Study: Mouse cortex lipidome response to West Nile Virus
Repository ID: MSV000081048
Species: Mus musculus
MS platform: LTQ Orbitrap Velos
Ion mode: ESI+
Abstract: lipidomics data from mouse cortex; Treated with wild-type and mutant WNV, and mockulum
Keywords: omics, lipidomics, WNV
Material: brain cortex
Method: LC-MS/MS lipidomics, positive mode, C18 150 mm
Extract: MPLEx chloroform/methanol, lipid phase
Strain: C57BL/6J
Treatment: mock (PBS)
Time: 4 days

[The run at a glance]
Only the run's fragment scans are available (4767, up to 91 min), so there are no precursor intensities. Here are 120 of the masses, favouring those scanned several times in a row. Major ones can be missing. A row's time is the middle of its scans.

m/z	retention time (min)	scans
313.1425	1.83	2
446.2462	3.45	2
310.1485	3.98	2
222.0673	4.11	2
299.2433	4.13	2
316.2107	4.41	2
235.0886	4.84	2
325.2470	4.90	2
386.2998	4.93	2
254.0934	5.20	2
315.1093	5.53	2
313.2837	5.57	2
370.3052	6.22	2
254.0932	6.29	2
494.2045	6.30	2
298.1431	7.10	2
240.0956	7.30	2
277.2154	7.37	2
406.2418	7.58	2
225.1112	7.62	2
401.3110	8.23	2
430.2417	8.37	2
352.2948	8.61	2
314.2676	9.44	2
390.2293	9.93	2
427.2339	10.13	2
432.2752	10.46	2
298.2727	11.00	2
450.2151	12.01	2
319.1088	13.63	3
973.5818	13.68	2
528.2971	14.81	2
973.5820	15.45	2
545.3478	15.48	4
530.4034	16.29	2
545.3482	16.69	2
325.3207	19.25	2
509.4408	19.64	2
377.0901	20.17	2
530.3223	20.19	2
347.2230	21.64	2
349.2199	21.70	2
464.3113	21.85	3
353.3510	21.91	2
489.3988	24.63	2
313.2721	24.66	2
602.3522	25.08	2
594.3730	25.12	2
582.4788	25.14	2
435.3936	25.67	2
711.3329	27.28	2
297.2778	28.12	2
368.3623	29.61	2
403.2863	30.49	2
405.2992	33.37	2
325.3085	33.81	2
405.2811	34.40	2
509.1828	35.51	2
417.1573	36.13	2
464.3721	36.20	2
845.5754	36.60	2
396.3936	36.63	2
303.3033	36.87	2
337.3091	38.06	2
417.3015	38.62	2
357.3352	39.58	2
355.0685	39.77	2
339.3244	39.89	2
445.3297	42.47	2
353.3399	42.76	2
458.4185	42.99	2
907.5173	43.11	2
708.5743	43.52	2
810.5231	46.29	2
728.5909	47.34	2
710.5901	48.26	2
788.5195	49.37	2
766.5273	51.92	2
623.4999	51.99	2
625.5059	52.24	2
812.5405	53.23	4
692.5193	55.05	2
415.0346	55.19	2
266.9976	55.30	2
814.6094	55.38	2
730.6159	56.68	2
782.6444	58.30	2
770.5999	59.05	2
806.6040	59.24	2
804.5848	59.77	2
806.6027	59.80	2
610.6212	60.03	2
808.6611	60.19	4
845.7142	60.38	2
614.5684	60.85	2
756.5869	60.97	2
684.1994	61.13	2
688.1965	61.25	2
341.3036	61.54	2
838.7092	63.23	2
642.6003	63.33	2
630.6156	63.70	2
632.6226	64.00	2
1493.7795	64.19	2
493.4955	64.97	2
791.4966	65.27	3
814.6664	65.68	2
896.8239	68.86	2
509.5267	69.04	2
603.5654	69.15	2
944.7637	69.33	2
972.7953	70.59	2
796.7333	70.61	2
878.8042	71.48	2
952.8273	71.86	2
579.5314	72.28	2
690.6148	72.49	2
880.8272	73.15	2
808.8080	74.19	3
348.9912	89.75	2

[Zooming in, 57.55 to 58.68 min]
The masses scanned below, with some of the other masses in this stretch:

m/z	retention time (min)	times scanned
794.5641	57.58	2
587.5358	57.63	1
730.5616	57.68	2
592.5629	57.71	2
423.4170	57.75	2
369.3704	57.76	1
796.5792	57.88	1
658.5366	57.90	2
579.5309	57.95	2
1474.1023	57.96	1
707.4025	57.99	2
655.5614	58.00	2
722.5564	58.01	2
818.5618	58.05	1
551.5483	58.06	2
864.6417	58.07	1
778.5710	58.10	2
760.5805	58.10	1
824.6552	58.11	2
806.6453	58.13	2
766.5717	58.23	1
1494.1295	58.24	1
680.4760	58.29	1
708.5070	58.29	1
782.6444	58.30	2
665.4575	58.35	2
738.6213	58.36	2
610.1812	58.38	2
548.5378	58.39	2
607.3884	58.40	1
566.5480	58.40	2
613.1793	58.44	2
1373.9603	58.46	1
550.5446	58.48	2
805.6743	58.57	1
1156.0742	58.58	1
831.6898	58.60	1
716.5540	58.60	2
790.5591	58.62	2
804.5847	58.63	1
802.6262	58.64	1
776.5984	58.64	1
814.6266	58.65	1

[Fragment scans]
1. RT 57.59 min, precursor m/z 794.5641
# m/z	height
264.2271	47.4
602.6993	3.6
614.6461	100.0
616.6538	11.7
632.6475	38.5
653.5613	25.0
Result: Best ion formula, uncertain: C45H81NO8P+. A better scan would help confirm this. Some main peaks are unassigned, so the spectrum may be mixed.

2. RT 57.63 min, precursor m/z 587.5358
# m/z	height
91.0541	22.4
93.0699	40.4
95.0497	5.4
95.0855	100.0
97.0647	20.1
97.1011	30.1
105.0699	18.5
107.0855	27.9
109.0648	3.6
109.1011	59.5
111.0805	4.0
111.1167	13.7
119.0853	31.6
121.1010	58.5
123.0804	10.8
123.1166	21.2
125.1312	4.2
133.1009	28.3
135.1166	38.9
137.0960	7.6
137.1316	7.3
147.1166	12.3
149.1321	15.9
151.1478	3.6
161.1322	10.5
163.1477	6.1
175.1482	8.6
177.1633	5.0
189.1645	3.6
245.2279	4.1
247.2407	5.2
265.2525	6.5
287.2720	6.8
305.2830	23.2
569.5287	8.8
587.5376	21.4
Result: Best ion formula, uncertain: C39H71O3+.
Peaks:
  91.0541 C7H7+
  93.0699 C7H9+
  95.0497 C6H7O+
  95.0855 C7H11+
  97.0647 C6H9O+
  97.1011 C7H13+
  105.0699 C8H9+
  107.0855 C8H11+
  109.1011 C8H13+
  111.0805 C7H11O+
  111.1167 C8H15+
  119.0853 C9H11+
  121.1010 C9H13+
  123.0804 C8H11O+
  123.1166 C9H15+
  133.1009 C10H13+
  135.1166 C10H15+
  137.0960 C9H13O+
  137.1316 C10H17+
  147.1166 C11H15+
  149.1321 C11H17+
  161.1322 C12H17+
  163.1477 C12H19+
  175.1482 C13H19+
  177.1633 C13H21+
  247.2407 C18H31+
  265.2525 C18H33O+
  287.2720 C21H35+
  305.2830 C21H37O+
  569.5287 C39H69O2+ loss of H2O
  587.5376 C39H71O3+ (precursor)

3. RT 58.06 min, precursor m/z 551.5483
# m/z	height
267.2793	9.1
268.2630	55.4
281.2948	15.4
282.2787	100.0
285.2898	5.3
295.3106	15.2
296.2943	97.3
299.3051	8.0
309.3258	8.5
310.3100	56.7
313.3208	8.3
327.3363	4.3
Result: Tentatively N-[2-(hexadecanoylamino)ethyl]heptadecanamide, CCCCCCCCCCCCCCCCC(=O)NCCNC(=O)CCCCCCCCCCCCCCC or a related isomer (C35H70N2O2, [M+H]+).
Peaks:
  267.2793 C17H35N2+
  268.2630 C17H34NO+
  281.2948 C18H37N2+
  282.2787 C18H36NO+
  285.2898 C17H37N2O+
  295.3106 C19H39N2+
  296.2943 C19H38NO+
  299.3051 C18H39N2O+
  309.3258 C20H41N2+
  310.3100 C20H40NO+
  313.3208 C19H41N2O+
  327.3363 C20H43N2O+

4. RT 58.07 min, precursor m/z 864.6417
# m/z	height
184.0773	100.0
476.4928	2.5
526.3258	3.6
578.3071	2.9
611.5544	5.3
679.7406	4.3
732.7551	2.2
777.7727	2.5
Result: The ion is C50H91NO8P+.

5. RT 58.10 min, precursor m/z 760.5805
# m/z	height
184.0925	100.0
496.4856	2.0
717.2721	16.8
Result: Best ion formula, uncertain: C42H83NO8P+. A better scan would help confirm this. Some main peaks are unassigned, so the spectrum may be mixed.

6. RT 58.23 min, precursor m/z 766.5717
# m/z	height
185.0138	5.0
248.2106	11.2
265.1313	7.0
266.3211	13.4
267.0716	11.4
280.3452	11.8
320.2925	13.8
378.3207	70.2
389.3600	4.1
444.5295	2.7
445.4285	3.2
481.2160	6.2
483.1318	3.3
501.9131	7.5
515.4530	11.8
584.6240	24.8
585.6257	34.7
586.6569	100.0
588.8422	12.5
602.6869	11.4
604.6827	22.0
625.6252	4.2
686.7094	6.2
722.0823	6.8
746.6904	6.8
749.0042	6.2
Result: Best ion formula, uncertain: C44H81NO7P+.

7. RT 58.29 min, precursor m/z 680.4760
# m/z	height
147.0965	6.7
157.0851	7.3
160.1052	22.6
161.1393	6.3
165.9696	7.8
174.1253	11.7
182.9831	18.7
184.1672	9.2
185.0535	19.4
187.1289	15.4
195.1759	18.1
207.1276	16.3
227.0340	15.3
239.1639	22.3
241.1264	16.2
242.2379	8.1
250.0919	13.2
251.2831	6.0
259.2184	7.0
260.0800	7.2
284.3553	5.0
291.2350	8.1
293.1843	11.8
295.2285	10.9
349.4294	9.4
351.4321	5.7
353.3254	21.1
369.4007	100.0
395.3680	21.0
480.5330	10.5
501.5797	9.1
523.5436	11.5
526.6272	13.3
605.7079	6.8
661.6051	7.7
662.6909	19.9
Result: Best ion formula, uncertain: C42H67NO4P+. Another ion of the same compound would help confirm this.

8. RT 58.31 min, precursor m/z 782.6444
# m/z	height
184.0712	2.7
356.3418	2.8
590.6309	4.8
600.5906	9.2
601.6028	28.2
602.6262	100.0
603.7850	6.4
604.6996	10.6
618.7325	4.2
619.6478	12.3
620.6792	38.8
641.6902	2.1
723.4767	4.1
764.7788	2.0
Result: Best ion formula, uncertain: C46H88NO8+. A better scan would help confirm this.

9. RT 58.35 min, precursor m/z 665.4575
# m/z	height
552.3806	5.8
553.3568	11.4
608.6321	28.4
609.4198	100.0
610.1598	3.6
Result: Likely Tris(2,4-di-tert-butylphenyl)phosphate, CC(C)(C)c1ccc(OP(=O)(Oc2ccc(C(C)(C)C)cc2C(C)(C)C)Oc2ccc(C(C)(C)C)cc2C(C)(C)C)c(C(C)(C)C)c1 (C42H63O4P, [M+H]+). The selected precursor is its M+2 isotope peak.

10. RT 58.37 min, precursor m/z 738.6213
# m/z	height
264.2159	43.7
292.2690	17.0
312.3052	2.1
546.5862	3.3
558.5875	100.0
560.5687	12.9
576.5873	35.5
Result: The ion is C44H84NO7+. A better scan would help confirm this.

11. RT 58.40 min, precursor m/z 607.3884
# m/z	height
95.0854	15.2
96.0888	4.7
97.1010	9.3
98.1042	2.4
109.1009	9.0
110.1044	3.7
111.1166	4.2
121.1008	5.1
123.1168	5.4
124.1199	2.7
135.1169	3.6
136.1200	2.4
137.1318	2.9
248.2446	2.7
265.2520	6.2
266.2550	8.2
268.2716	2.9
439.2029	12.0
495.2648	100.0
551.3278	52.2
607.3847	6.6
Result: Likely formula C38H55O4P ([M+H]+, ion C38H56O4P+).
Peaks:
  95.0854 C7H11+
  97.1010 C7H13+
  109.1009 C8H13+
  111.1166 C8H15+
  121.1008 C9H13+
  123.1168 C9H15+
  265.2520 C18H33O+
  439.2029 C26H32O4P+
  495.2648 C30H40O4P+
  551.3278 C34H48O4P+ loss of C4H8
  607.3847 C38H56O4P+ (precursor)
Structure candidates for C38H55O4P [M+H]+, most likely first:
  CC(C)(C)c1ccc(OP(=O)(Oc2ccc(C(C)(C)C)cc2C(C)(C)C)Oc2ccc(C(C)(C)C)cc2C(C)(C)C)cc1 (in silico) 15%
  (2-tert-butylphenyl) bis(2,4-ditert-butylphenyl) phosphate, CC(C)(C)c1ccc(OP(=O)(Oc2ccccc2C(C)(C)C)Oc2ccc(C(C)(C)C)cc2C(C)(C)C)c(C(C)(C)C)c1 6%
  not listed 79%

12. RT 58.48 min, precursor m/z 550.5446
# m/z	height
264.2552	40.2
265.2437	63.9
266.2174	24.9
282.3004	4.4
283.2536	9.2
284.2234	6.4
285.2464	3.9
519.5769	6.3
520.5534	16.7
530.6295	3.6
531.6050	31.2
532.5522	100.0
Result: Best ion formula, uncertain: C36H70NO2+. The selected precursor is its M+2 isotope peak.

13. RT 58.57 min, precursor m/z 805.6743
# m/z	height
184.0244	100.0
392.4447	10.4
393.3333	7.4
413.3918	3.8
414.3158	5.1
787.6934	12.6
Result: Best ion formula, uncertain: C45H94N2O7P+. A better scan would help confirm this.

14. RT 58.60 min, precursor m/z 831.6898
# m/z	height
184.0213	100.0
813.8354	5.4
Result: Best ion formula, uncertain: C47H96N2O7P+. A better scan would help confirm this. Some main peaks are unassigned, so the spectrum may be mixed.

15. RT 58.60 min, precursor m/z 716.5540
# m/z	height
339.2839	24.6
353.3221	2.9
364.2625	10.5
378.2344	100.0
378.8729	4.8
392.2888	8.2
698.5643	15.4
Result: Likely formula C40H78NO7P ([M+H]+, ion C40H79NO7P+). A better scan would help confirm this.
Peaks:
  364.2625 C25H34NO+

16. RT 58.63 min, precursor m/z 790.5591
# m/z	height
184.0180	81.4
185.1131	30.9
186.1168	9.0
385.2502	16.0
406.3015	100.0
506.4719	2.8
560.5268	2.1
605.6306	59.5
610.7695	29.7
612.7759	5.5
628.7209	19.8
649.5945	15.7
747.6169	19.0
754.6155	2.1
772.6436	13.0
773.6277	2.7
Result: The ion is C42H81NO10P+. A better scan would help confirm this. Some main peaks are unassigned, so the spectrum may be mixed.

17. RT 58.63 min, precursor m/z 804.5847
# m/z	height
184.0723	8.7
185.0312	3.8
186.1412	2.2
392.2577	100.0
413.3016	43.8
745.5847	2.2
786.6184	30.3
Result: Best ion formula, uncertain: C47H83NO7P+.
Peaks:
  184.0723 C5H15NO4P+
  392.2577 C26H34NO2+
  413.3016 C20H46O6P+

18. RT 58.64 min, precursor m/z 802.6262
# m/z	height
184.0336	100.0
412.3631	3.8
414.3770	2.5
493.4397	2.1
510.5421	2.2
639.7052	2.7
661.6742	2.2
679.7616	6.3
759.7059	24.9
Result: Best ion formula, uncertain: C45H89NO8P+. A better scan would help confirm this.

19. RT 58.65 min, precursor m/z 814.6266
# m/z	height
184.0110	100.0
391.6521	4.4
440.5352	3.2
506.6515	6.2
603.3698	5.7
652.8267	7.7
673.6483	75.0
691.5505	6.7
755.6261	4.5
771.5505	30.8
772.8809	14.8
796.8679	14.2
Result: Best ion formula, uncertain: C46H89NO8P+. A better scan would help confirm this.

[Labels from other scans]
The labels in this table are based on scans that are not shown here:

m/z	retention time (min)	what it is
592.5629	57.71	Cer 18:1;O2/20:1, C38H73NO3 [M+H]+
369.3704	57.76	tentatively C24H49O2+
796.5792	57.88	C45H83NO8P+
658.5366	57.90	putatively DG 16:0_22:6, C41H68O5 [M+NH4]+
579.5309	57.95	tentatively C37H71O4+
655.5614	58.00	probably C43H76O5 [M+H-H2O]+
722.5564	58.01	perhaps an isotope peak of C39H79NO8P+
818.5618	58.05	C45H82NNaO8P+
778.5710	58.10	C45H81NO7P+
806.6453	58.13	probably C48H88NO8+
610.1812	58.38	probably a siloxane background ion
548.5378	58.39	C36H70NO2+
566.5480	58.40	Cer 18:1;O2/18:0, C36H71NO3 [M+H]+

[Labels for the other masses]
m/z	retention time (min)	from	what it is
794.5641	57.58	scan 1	tentatively C45H81NO8P+ (the spectrum may be mixed)
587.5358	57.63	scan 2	tentatively C39H71O3+
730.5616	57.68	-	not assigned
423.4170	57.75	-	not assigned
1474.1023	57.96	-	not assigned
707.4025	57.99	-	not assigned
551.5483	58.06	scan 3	tentatively N-[2-(hexadecanoylamino)ethyl]heptadecanamide or an isomer, C35H70N2O2 [M+H]+, usually a lab contaminant
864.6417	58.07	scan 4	probably C50H91NO8P+
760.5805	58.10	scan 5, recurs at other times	tentatively C42H83NO8P+ (the spectrum may be mixed) (perhaps background, or a peak's tail)
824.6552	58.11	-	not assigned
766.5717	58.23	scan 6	tentatively C44H81NO7P+
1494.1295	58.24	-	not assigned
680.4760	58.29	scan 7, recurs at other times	tentatively C42H67NO4P+ (perhaps background, or a peak's tail)
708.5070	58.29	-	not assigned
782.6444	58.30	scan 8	tentatively C46H88NO8+
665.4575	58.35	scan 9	perhaps an isotope peak of C42H64O4P+
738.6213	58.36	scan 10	probably C44H84NO7+
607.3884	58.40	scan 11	probably C38H55O4P [M+H]+
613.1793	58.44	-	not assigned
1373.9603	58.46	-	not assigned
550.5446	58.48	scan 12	perhaps an isotope peak of C36H70NO2+
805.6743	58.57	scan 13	tentatively C45H94N2O7P+
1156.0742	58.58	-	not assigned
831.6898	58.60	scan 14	tentatively C47H96N2O7P+ (the spectrum may be mixed)
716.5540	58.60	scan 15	probably C40H78NO7P [M+H]+
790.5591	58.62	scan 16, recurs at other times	probably C42H81NO10P+ (the spectrum may be mixed) (perhaps background, or a peak's tail)
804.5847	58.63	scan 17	tentatively C47H83NO7P+
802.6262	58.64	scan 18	tentatively C45H89NO8P+
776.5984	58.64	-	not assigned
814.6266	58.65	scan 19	tentatively C46H89NO8P+